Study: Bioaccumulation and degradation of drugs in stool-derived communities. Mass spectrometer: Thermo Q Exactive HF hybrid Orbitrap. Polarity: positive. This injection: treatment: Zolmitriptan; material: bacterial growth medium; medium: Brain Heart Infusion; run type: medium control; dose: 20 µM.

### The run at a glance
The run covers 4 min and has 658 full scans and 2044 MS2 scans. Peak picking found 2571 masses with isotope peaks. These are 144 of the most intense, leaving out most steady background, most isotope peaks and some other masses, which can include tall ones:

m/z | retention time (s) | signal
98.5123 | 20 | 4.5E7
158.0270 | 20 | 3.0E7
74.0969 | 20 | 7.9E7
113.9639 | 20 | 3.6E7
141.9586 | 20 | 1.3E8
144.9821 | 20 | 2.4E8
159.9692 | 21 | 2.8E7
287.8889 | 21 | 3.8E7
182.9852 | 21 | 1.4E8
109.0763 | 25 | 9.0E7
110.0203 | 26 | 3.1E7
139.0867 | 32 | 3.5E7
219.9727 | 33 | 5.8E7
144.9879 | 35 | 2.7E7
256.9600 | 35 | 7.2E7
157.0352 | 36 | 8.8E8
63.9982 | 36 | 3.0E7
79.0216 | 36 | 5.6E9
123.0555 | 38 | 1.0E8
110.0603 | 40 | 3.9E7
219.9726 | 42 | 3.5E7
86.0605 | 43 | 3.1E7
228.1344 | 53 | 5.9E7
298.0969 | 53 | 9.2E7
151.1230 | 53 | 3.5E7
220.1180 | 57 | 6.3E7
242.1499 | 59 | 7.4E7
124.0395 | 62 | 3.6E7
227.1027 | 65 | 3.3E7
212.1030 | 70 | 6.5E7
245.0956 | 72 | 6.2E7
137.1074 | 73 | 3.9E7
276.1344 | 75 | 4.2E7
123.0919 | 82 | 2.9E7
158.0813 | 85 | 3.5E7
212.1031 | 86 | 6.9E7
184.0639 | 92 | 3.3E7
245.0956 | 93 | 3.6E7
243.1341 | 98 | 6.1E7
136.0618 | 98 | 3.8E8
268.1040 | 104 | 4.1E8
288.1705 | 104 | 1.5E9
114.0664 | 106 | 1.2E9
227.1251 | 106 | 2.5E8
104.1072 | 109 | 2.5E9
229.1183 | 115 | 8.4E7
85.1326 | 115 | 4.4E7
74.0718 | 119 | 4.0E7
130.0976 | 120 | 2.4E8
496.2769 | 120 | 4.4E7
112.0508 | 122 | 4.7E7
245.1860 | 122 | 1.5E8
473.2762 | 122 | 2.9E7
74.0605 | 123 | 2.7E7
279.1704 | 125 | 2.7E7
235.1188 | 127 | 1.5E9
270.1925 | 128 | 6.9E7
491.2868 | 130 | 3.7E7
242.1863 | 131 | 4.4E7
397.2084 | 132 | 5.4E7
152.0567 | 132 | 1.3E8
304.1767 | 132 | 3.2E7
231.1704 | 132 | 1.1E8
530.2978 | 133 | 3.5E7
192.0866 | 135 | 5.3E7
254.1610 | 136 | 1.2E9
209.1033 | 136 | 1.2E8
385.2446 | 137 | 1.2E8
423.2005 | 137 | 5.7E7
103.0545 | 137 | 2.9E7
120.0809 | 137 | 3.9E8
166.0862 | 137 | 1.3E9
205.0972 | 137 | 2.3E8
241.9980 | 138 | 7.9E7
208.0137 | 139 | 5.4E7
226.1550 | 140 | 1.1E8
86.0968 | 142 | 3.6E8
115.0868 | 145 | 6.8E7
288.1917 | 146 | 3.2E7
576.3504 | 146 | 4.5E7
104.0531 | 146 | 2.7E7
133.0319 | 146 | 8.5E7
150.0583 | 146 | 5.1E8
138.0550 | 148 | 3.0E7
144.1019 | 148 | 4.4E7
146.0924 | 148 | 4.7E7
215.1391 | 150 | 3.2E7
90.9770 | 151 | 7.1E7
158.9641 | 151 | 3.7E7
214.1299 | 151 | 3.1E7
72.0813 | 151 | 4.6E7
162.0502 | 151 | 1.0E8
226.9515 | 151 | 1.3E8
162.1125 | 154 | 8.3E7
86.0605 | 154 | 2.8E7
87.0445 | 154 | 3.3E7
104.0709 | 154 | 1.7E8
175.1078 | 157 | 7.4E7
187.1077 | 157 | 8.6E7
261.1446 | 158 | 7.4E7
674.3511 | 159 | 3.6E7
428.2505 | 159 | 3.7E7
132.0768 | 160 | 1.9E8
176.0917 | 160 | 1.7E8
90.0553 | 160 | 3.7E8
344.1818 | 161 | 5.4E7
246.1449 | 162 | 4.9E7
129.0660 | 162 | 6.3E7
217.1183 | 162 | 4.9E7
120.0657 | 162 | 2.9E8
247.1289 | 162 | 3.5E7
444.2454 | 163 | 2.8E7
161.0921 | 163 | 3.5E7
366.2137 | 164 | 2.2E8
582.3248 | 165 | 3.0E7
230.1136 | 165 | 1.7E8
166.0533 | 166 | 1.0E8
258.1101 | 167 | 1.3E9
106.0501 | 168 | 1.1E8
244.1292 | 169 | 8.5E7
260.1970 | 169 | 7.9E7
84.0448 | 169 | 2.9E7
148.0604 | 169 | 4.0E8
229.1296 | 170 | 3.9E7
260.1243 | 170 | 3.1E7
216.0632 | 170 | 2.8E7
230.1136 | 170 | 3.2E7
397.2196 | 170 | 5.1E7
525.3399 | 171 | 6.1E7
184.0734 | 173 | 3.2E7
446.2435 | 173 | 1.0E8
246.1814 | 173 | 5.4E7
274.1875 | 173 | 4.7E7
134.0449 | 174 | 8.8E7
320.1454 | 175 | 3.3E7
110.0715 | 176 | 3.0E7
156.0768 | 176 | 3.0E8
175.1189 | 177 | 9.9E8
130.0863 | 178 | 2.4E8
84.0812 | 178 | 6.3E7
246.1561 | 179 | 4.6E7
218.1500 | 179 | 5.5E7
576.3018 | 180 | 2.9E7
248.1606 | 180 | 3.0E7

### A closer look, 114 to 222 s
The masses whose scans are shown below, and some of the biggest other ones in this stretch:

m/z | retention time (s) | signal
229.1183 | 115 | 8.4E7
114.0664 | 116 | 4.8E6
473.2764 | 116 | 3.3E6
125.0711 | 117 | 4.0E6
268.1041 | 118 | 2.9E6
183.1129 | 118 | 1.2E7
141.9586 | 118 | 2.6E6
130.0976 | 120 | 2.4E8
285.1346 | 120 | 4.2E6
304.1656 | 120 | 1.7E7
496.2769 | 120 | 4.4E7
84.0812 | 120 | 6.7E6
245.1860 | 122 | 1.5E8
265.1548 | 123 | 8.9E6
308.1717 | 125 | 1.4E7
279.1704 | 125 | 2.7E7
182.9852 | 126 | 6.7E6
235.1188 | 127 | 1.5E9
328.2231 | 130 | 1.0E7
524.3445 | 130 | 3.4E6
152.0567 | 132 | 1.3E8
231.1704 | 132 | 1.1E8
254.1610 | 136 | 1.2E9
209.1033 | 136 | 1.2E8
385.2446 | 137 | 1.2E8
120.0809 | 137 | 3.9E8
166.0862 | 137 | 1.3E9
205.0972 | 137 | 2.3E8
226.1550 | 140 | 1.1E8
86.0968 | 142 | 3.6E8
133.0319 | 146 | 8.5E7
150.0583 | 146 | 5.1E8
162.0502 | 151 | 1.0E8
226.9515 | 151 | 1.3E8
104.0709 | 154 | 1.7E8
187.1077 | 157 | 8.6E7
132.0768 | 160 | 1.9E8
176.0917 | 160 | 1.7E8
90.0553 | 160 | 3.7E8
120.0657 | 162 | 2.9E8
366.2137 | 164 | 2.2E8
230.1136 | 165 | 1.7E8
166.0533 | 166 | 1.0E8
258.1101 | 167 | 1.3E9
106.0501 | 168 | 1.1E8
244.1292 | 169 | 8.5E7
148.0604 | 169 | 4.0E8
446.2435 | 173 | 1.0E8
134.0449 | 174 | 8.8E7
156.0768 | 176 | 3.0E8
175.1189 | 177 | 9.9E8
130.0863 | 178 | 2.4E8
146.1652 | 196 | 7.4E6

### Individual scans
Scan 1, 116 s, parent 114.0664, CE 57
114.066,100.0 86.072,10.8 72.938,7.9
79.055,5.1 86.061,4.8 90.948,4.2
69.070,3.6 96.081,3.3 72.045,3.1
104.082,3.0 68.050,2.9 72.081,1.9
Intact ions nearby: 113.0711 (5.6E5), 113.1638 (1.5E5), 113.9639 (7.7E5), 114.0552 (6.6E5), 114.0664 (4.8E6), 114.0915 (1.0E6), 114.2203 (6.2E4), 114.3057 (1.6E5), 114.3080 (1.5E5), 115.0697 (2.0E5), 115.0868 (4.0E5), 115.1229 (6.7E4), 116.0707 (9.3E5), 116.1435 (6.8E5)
[M+H]+ of C4H7N3O; best candidate, uncertain: Creatinine, CN1CC(=O)NC1=N.

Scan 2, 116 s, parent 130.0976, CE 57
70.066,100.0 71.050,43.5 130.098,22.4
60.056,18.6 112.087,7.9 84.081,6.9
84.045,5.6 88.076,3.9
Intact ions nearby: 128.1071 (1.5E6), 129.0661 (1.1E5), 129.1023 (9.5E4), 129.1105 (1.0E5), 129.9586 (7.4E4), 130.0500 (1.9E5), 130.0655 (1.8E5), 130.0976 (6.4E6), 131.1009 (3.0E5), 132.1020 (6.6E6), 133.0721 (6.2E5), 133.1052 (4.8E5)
Likely formula C5H11N3O ([M+H]+, ion C5H12N3O+).
Chance of each structure for C5H11N3O [M+H]+:
  4-guanidinobutanal, N=C(N)NCCCC=O (0.30)
  2-hydroxypyrrolidine-1-carboximidamide, N=C(N)N1CCCC1O (0.15)
  not listed (0.55)
Peak assignments:
  70.066 C4H8N+ (CH4N2O lost)
  71.050 C4H7O+ (CH5N3 lost)
  84.045 C4H6NO+ (CH6N2 lost)
  112.087 C5H10N3+ (H2O lost)
  130.098 C5H12N3O+ (precursor)

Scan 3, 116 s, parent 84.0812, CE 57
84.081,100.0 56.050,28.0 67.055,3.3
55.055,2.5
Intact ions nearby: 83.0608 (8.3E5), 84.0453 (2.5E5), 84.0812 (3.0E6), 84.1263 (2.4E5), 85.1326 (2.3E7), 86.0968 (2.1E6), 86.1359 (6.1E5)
The ion is C5H10N+.
Chance of each structure:
  Prolinol, OCC1CCCN1 as [M+H-H2O]+ (0.14)
  piperidin-3-ol, OC1CCCNC1 as [M+H-H2O]+ (0.10)
  Tetrahydropyridine, C1=CNCCC1 as [M+H]+ (0.05)
  not listed (0.71)
Peak assignments:
  55.055 C4H7+ (CH3N lost)
  56.050 C3H6N+ (C2H4 lost)
  67.055 C5H7+ (NH3 lost)
  84.081 C5H10N+ (precursor)

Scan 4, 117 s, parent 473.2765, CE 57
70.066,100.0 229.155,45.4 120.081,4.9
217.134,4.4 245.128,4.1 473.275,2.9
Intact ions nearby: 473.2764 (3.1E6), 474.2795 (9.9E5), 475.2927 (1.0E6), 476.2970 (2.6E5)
The ion is C25H37N4O5+. Class: Polypeptides.
Peak assignments:
  70.066 C4H8N+
  120.081 C8H10N+
  217.134 C13H17N2O+
  229.155 C11H21N2O3+
  245.128 C14H17N2O2+
  473.275 C25H37N4O5+ (precursor)

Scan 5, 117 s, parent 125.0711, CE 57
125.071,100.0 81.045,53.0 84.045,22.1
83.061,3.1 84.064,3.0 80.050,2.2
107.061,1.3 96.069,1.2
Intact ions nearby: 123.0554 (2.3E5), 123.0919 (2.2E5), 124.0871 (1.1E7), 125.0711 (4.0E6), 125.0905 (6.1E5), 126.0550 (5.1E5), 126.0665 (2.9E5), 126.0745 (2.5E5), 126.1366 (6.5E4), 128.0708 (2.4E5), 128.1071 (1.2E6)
The ion is C6H9N2O+.
Peak assignments:
  80.050 C5H6N+ (CH3NO lost)
  81.045 C4H5N2+ (C2H4O lost)
  83.061 C4H7N2+ (C2H2O lost)
  84.045 C4H6NO+ (C2H3N lost)
  125.071 C6H9N2O+ (precursor)

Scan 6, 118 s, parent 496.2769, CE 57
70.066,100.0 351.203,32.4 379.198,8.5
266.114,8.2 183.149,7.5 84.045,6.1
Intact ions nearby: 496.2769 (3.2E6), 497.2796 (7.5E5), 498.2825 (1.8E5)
Likely formula C23H37N5O7 ([M+H]+, ion C23H38N5O7+). Class: Polypeptides.
Chance of each structure for C23H37N5O7 [M+H]+:
  CCC(C)C(NC(=O)C1CCCN1C(=O)CNC(=O)C1CCC(=O)N1)C(=O)NC(C(=O)O)C(C)C (in silico) (0.08)
  CC(C)CC(NC(=O)C1CCCN1C(=O)CNC(=O)C1CCC(=O)N1)C(=O)NC(C(=O)O)C(C)C (in silico) (0.06)
  not listed (0.86)
Peak assignments:
  70.066 C4H8N+
  84.045 C4H6NO+
  183.149 C10H19N2O+
  266.114 C12H16N3O4+
  351.203 C17H27N4O4+
  379.198 C18H27N4O5+

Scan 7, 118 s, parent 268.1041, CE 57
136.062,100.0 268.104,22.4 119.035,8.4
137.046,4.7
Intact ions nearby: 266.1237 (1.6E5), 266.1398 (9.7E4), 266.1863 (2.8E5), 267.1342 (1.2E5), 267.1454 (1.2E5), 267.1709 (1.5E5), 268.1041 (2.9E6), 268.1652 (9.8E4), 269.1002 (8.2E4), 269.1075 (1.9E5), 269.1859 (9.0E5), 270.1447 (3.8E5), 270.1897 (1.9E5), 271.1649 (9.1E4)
Neutral formula C10H13N5O4 ([M+H]+); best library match Adenosine, SMILES Nc1ncnc2c1ncn2C1OC(CO)C(O)C1O. (Purine nucleosides).
Peak assignments:
  119.035 C5H3N4+
  136.062 C5H6N5+ protonated adenine
  137.046 C5H5N4O+
  268.104 C10H14N5O4+ (precursor)

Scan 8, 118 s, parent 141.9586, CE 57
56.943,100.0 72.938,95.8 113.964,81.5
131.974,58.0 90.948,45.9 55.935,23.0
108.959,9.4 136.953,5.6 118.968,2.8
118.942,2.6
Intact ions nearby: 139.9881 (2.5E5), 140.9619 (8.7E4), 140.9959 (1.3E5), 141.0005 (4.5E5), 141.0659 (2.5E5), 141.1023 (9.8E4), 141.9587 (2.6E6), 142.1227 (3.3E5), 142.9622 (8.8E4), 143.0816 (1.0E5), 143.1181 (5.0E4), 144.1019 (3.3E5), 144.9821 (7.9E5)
Reads as inorganic or metal-containing ion.

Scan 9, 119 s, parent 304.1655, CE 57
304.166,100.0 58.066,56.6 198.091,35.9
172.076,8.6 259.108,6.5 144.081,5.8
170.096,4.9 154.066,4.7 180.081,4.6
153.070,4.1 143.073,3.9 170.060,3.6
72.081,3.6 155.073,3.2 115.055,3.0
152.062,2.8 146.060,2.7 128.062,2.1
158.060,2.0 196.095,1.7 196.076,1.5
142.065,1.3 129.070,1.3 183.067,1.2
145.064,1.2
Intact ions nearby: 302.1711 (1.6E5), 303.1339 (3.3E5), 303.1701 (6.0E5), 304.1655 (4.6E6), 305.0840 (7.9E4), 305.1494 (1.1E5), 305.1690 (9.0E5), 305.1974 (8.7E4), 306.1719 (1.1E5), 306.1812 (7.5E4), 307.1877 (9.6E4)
Likely formula C16H21N3O3 ([M+H]+, ion C16H22N3O3+). Class: Indoles and derivatives.
Chance of each structure for C16H21N3O3 [M+H]+:
  CN(C)CCc1c(O)[nH]c2ccc(CC3COC(=O)N3)cc12 (in silico) (0.08)
  CN(C)CCc1c[nH]c2cc(O)c(CC3COC(=O)N3)cc12 (in silico) (0.05)
  CN(C)CCc1c[nH]c2ccc(C(O)C3COC(=O)N3)cc12 (0.04)
  CN(C)CCc1c[nH]c2ccc(CC3COC(=O)N3)c(O)c12 (in silico) (0.03)
  not listed (0.80)
Peak assignments:
  58.066 C3H8N+
  72.081 C4H10N+
  115.055 C9H7+
  144.081 C10H10N+
  146.060 C9H8NO+
  153.070 C12H9+
  154.066 C11H8N+
  170.060 C11H8NO+
  170.096 C12H12N+
  172.076 C11H10NO+
  180.081 C13H10N+
  198.091 C13H12NO+
  259.108 C14H15N2O3+ (C2H7N lost)
  304.166 C16H22N3O3+ (precursor)

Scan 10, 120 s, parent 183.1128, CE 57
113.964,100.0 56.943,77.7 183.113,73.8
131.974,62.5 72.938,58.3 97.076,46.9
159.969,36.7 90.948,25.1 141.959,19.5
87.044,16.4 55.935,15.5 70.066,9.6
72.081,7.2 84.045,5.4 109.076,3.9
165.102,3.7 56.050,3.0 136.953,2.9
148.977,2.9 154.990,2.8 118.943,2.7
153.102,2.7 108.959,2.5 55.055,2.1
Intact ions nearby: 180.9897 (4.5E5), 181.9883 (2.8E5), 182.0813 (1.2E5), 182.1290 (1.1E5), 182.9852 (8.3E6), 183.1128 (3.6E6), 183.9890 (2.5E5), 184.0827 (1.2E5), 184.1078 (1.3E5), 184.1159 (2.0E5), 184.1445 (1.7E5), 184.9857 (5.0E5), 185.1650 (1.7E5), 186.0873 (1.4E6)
The ion is C9H15N2O2+. Possibly formed in the source. Much of the strong signal is not assigned to this ion. The spectrum may be mixed.

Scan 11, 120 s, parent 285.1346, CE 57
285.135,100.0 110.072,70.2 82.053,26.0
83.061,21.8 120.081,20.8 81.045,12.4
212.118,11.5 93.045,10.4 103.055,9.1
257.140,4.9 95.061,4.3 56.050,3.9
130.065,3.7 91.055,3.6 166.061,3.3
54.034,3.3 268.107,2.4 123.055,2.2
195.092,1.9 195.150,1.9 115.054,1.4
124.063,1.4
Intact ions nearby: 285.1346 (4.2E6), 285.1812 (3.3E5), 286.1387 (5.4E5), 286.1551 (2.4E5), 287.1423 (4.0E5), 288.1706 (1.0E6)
Tentatively CYCLO(-HIS-PHE), O=C1NC(Cc2cnc[nH]2)C(=O)NC1Cc1ccccc1 or a related isomer (C15H16N4O2, [M+H]+). Class: Carboxylic acids and derivatives.
Peak assignments:
  54.034 C3H4N+
  56.050 C3H6N+
  81.045 C4H5N2+
  83.061 C4H7N2+
  91.055 C7H7+
  93.045 C5H5N2+
  95.061 C5H7N2+
  103.055 C8H7+
  110.072 C5H8N3+
  120.081 C8H10N+
  130.065 C9H8N+
  166.061 C7H8N3O2+
  212.118 C13H14N3+ (C2H3NO2 lost)
  257.140 C14H17N4O+ (CO lost)
  285.135 C15H17N4O2+ (precursor)

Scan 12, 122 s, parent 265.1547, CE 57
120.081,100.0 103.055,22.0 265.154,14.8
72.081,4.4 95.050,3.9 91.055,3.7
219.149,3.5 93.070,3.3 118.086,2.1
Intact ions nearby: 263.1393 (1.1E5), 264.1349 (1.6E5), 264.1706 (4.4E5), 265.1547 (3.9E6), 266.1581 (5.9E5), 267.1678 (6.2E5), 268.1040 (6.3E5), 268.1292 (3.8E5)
[M+H]+ of C14H20N2O3; probably Phenylalanylvaline, CC(C)C(NC(=O)C(N)Cc1ccccc1)C(=O)O or a near isomer. Class: Carboxylic acids and derivatives.
Peak assignments:
  72.081 C4H10N+
  103.055 C8H7+
  120.081 C8H10N+
  265.154 C14H21N2O3+ (precursor)

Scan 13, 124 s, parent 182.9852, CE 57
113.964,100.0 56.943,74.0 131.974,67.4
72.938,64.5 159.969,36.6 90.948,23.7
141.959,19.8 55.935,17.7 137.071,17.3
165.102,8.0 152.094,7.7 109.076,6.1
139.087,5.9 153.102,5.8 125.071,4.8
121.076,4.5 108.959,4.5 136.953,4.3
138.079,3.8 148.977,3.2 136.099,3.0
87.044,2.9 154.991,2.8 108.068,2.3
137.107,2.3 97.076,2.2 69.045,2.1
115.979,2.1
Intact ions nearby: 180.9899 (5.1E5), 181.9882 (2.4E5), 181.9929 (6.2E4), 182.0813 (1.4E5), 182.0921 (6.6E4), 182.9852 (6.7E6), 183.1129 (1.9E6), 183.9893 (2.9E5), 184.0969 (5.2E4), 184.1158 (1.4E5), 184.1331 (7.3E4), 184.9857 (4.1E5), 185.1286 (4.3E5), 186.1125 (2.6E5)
Reads as inorganic or metal-containing ion.

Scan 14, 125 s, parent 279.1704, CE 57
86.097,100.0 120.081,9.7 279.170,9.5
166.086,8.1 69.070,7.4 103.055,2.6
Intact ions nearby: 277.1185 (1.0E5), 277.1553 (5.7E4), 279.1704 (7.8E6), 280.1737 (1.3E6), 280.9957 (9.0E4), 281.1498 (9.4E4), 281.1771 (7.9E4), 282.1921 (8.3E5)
Tentatively H-Leu-Phe-OH, CC(C)CC(N)C(=O)NC(Cc1ccccc1)C(=O)O or a related isomer (C15H22N2O3, [M+H]+). Class: Carboxylic acids and derivatives.
Peak assignments:
  69.070 C5H9+
  86.097 C5H12N+
  120.081 C8H10N+
  166.086 C9H12NO2+
  279.170 C15H23N2O3+ (precursor)

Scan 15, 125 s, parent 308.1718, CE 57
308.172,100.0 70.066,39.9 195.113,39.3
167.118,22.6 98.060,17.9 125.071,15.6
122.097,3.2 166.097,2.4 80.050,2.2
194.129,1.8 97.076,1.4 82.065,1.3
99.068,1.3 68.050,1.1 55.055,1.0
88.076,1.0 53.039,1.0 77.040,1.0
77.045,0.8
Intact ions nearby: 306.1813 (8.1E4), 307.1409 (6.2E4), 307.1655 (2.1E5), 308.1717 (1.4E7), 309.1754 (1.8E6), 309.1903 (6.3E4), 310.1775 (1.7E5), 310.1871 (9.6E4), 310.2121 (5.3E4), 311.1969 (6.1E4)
Likely formula C14H21N5O3 ([M+H]+, ion C14H22N5O3+).
Peak assignments:
  70.066 C4H8N+
  80.050 C5H6N+
  98.060 C5H8NO+
  122.097 C8H12N+
  125.071 C6H9N2O+
  166.097 C8H12N3O+
  167.118 C9H15N2O+
  194.129 C10H16N3O+
  195.113 C10H15N2O2+
  308.172 C14H22N5O3+ (precursor)

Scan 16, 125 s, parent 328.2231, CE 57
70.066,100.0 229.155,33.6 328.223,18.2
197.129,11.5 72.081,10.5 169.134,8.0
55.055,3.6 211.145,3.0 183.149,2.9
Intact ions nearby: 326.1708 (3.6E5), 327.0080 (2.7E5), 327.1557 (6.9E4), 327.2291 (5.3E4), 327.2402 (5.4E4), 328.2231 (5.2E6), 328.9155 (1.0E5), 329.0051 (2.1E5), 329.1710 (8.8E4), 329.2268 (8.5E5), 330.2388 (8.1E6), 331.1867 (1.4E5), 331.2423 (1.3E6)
Tentatively Diprotin B, CC(C)CC(NC(=O)C1CCCN1C(=O)C(N)C(C)C)C(=O)O or a related isomer (C16H29N3O4, [M+H]+). Class: Carboxylic acids and derivatives.
Chance of each structure for C16H29N3O4 [M+H]+:
  Diprotin B, CC(C)CC(NC(=O)C1CCCN1C(=O)C(N)C(C)C)C(=O)O (0.30)
  CCC(C)C(NC(=O)C1CCCN1C(=O)C(N)C(C)C)C(=O)O (0.11)
  not listed (0.59)
Peak assignments:
  70.066 C4H8N+
  72.081 C4H10N+
  169.134 C9H17N2O+
  197.129 C10H17N2O2+
  229.155 C11H21N2O3+ (C5H9NO lost)
  328.223 C16H30N3O4+ (precursor)

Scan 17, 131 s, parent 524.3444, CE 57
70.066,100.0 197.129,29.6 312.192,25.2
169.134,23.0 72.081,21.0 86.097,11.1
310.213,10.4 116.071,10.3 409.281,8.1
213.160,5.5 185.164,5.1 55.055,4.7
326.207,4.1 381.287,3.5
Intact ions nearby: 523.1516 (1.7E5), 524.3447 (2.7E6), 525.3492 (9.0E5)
Tentatively CC(C)CC(NC(=O)C(N)C(C)C)C(=O)N1CCCC1C(=O)NC(C(=O)N1CCCC1C(=O)O)C(C)C or a related isomer (C26H45N5O6, [M+H]+). Class: Polypeptides.
Peak assignments:
  55.055 C4H7+
  70.066 C4H8N+
  72.081 C4H10N+
  86.097 C5H12N+
  116.071 C5H10NO2+
  169.134 C9H17N2O+
  185.164 C10H21N2O+
  197.129 C10H17N2O2+
  213.160 C11H21N2O2+
  310.213 C16H28N3O3+
  312.192 C15H26N3O4+
  409.281 C21H37N4O4+

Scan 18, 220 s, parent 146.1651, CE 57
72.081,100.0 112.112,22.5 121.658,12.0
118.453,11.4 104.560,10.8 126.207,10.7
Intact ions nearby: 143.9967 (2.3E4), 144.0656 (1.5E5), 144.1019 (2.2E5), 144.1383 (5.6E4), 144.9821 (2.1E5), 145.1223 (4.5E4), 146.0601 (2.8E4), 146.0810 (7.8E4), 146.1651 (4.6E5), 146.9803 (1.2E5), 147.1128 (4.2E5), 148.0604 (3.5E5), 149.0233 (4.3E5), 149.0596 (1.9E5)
Best structure, with high confidence: spermidine, NCCCCNCCCN (C7H19N3, [M+H]+). Class: Organonitrogen compounds.
Chance of each structure for C7H19N3 [M+H]+:
  spermidine, NCCCCNCCCN (0.94)
  not listed (0.06)
Peak assignments:
  72.081 C4H10N+ (C3H10N2 lost)

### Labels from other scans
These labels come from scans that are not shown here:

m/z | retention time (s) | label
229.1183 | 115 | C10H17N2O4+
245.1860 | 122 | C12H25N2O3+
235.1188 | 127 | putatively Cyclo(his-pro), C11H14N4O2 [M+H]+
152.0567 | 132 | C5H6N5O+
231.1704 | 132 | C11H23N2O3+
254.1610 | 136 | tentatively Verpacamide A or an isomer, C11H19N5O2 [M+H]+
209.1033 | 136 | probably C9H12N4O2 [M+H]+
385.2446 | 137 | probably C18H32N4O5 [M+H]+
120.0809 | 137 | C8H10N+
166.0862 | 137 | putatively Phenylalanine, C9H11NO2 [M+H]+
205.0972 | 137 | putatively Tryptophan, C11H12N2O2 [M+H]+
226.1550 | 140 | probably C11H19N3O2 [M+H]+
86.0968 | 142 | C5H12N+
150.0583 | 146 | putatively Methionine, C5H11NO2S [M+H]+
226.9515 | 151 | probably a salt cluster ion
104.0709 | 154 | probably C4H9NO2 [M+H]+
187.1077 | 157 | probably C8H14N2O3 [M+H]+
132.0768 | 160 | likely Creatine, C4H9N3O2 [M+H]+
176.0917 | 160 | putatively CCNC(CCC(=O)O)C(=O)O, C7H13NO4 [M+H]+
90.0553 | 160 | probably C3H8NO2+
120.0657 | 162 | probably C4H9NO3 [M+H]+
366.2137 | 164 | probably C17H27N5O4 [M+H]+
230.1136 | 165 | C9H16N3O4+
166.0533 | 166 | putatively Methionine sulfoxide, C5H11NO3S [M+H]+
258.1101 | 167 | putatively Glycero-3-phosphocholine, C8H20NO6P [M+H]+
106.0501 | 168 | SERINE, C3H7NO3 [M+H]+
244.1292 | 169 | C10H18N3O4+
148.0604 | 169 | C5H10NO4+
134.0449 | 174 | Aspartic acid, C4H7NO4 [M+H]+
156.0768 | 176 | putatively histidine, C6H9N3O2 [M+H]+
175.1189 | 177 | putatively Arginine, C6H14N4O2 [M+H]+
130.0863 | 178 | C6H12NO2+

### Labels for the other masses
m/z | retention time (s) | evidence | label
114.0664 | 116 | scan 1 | tentatively Creatinine, C4H7N3O [M+H]+
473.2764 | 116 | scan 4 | C25H37N4O5+
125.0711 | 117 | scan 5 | C6H9N2O+
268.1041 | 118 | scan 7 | putatively Adenosine, C10H13N5O4 [M+H]+
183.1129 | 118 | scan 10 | probably C9H15N2O2+ (the spectrum may be mixed)
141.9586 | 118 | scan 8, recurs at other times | probably an inorganic or metal-containing ion (perhaps background, or a peak's tail)
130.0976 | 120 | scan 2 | probably C5H11N3O [M+H]+
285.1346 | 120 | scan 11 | tentatively CYCLO(-HIS-PHE) or an isomer, C15H16N4O2 [M+H]+
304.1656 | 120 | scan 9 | probably C16H21N3O3 [M+H]+
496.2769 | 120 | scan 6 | probably C23H37N5O7 [M+H]+
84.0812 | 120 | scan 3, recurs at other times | C5H10N+ (perhaps background, or a peak's tail)
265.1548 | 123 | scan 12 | likely Phenylalanylvaline or an isomer, C14H20N2O3 [M+H]+
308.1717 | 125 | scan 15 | probably C14H21N5O3 [M+H]+
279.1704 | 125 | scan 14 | tentatively H-Leu-Phe-OH or an isomer, C15H22N2O3 [M+H]+
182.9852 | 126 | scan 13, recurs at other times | probably an inorganic or metal-containing ion (perhaps background, or a peak's tail)
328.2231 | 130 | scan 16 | tentatively Diprotin B or an isomer, C16H29N3O4 [M+H]+
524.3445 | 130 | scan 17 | tentatively CC(C)CC(NC(=O)C(N)C(C)C)C(=O)N1CCCC1C(=O)NC(C(=O)N1CCCC1C(=O)O)C(C)C or an isomer, C26H45N5O6 [M+H]+
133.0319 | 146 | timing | probably [M+H-NH3]+ of the molecule that gives 150.0583 (putatively Methionine)
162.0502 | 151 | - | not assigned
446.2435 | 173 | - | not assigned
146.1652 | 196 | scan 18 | spermidine, C7H19N3 [M+H]+

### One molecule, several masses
- At 146 s, 2 masses probably come from one molecule, putatively Methionine (C5H11NO2S): 150.0583 [M+H]+ and 133.0319 [M+H-NH3]+.